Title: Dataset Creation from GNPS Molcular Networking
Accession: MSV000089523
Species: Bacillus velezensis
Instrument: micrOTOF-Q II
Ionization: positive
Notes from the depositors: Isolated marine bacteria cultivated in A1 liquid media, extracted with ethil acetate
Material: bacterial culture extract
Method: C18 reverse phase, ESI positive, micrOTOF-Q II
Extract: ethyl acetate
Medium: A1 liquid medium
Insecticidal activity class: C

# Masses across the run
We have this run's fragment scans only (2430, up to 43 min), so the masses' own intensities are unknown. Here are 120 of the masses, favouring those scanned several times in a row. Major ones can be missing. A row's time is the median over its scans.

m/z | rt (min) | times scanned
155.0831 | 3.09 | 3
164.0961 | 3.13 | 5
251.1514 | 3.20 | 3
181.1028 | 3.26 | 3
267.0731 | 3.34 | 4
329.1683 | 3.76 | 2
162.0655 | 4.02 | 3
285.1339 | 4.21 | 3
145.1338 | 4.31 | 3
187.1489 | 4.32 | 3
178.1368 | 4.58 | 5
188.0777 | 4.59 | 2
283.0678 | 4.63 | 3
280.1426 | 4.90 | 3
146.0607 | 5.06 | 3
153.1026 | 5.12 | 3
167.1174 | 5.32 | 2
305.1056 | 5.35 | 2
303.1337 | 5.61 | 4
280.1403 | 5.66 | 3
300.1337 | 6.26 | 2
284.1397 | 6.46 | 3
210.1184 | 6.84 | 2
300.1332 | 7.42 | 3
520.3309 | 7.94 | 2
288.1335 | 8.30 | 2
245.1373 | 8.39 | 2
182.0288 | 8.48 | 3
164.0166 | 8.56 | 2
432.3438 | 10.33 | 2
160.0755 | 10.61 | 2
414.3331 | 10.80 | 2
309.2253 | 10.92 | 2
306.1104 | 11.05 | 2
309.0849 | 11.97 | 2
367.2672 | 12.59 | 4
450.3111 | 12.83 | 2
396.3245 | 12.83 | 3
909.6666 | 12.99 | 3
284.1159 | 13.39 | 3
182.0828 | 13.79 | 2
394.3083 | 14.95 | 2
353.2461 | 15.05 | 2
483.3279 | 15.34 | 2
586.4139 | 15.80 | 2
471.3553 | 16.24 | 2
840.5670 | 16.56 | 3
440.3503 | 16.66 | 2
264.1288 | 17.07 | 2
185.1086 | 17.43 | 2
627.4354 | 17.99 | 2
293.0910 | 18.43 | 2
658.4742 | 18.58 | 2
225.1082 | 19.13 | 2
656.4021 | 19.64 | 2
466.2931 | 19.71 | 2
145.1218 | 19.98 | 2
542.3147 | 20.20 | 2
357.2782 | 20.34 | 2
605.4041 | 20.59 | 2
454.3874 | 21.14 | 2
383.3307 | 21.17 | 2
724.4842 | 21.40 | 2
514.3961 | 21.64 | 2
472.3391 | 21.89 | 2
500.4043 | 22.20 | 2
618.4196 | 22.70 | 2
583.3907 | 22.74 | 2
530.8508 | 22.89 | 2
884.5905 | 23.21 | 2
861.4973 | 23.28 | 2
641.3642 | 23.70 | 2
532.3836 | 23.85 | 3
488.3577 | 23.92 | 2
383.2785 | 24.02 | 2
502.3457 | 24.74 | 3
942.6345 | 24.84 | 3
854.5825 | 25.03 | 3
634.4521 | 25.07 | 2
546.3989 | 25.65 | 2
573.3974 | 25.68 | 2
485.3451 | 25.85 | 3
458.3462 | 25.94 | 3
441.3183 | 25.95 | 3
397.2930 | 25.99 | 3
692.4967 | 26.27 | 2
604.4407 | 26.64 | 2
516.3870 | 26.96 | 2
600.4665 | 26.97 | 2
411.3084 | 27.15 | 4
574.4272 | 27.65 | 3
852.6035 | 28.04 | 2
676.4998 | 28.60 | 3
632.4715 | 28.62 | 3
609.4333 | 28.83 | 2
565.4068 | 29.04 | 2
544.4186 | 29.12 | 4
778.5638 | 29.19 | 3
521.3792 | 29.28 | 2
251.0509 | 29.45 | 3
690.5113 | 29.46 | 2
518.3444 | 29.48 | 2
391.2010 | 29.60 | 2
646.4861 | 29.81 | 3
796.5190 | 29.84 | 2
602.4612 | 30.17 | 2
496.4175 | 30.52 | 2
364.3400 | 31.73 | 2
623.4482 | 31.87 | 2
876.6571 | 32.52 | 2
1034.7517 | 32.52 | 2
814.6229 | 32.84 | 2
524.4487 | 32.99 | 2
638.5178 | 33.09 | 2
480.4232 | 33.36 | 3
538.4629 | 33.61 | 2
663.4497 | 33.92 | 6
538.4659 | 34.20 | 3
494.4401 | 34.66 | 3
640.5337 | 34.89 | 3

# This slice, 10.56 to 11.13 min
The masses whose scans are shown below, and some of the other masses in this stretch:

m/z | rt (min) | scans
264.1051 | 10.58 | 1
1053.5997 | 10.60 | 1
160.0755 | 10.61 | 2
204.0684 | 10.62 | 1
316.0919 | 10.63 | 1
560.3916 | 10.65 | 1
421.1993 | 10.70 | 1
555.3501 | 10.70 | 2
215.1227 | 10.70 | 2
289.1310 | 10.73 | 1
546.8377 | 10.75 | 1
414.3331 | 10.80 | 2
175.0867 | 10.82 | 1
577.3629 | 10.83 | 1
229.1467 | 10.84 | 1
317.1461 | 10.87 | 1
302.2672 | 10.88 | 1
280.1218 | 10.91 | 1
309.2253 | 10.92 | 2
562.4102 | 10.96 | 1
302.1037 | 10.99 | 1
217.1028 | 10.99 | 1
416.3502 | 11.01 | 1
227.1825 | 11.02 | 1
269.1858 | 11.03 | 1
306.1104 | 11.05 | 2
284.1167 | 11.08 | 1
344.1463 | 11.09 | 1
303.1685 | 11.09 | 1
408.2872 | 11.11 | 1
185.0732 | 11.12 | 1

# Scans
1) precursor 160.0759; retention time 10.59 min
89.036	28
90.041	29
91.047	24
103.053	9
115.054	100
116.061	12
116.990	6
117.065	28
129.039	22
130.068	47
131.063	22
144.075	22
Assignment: Best ion formula, uncertain: C10H10NO+. Some main peaks are unassigned, so the spectrum may be mixed.

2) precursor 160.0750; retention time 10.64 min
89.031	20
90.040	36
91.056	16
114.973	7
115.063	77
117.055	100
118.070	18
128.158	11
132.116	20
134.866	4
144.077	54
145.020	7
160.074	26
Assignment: Best ion formula, uncertain: C10H10NO+. Some main peaks are unassigned, so the spectrum may be mixed.

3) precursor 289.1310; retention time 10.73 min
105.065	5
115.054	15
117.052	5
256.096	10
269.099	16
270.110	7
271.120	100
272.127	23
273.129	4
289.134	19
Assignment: Precursor loses H2O to 271.120. Tentative formulas, best first: C14H17N4O3+, score 0.25. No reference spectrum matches.

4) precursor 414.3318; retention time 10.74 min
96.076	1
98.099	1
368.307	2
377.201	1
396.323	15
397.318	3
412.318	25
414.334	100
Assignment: Best ion formula, uncertain: C27H44NO2+. A better scan would help confirm this.

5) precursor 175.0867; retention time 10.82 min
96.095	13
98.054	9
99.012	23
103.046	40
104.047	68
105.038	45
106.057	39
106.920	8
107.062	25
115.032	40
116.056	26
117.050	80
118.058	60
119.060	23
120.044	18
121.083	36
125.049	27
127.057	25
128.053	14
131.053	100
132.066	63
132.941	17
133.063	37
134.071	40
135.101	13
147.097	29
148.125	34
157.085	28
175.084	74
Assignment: Best ion formula, uncertain: C10H11N2O+. A better scan would help confirm this. Some main peaks are unassigned, so the spectrum may be mixed.

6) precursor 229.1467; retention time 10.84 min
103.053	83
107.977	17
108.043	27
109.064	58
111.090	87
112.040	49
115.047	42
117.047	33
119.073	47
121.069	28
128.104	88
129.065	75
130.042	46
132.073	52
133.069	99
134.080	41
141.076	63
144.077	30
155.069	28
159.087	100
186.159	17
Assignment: No confident formula. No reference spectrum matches.

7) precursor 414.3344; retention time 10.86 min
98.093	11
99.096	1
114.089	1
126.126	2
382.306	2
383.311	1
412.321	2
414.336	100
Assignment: Likely formula C27H43NO2 ([M+H]+, ion C27H44NO2+).

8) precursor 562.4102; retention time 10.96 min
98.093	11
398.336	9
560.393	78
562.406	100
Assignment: Tentative formulas, best first: C33H56NO6+, score 0.23. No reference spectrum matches.

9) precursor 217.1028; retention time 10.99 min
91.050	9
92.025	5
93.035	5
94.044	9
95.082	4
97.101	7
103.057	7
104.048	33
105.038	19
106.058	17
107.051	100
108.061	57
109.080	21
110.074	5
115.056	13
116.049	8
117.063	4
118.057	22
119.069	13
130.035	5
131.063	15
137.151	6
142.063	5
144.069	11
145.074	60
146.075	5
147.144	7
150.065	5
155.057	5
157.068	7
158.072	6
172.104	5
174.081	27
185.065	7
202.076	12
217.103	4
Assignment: Small ions: 119.069 C5H11O3+. No confident formula. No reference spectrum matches.

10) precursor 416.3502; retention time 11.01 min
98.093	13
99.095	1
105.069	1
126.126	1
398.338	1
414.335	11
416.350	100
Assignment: The ion is C27H46NO2+.

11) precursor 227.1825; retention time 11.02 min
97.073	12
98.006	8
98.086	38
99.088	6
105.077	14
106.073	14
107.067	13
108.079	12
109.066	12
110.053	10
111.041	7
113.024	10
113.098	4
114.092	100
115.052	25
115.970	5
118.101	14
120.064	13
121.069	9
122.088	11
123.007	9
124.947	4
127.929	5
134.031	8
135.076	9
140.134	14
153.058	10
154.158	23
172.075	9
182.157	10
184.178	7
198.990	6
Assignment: No confident formula. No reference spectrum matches.

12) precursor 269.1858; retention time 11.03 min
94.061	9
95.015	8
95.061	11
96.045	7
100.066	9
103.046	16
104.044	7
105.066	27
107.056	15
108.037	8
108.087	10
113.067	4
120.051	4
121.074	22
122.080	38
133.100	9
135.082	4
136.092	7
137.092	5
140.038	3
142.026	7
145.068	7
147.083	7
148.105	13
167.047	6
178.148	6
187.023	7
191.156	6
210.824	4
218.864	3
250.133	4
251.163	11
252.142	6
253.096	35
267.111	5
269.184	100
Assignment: Small ions: 122.080 C4H12NO3+, 95.061 C5H7N2+. No confident formula. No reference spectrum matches.

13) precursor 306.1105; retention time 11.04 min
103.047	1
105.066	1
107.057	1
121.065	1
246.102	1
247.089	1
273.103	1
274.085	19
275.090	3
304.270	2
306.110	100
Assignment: Best ion formula, uncertain: C19H16NO3+.
Fragment ions: 306.110: C19H16NO3+ (precursor); 274.085: C18H12NO2+ loss of CH4O; 121.065: C8H9O+

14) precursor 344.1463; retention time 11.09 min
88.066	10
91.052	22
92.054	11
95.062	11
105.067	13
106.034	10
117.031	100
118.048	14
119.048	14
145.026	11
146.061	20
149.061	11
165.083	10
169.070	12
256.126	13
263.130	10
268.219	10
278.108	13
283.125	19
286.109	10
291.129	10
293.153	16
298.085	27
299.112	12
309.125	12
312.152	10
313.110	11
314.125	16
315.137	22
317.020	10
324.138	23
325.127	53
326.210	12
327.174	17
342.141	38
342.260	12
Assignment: Precursor loses HF to 324.138. Small ions: 118.048 C4H8NO3+. No confident formula. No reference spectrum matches.

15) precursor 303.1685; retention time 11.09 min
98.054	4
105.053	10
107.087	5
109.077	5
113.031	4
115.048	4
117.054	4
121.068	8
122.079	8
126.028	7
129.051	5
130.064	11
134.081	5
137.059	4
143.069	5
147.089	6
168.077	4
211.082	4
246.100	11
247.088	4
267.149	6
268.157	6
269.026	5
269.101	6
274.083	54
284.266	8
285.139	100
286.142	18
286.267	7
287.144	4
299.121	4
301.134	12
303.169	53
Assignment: Small ions: 122.079 C4H12NO3+, 105.053 C4H9O3+. No confident formula. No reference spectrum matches.

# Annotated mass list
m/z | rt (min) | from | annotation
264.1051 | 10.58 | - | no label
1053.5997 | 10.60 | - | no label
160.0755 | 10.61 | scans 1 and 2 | tentatively C10H10NO+ (the spectrum may be mixed)
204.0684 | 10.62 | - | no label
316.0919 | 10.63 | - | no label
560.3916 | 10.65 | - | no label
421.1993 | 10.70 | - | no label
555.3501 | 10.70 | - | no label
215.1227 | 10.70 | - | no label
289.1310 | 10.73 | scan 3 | no label
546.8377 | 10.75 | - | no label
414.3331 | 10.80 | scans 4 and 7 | probably C27H43NO2 [M+H]+
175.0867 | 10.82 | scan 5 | tentatively C10H11N2O+ (the spectrum may be mixed)
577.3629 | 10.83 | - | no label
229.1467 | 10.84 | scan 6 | no label
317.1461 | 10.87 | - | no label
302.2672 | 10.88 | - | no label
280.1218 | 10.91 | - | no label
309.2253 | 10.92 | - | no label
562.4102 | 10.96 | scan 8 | no label
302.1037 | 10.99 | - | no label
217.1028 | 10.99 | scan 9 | no label
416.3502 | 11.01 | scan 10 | probably C27H46NO2+
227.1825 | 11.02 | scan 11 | no label
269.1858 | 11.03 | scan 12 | no label
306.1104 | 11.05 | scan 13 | tentatively C19H16NO3+
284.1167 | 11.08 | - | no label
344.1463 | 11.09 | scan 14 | no label
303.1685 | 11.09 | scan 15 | no label
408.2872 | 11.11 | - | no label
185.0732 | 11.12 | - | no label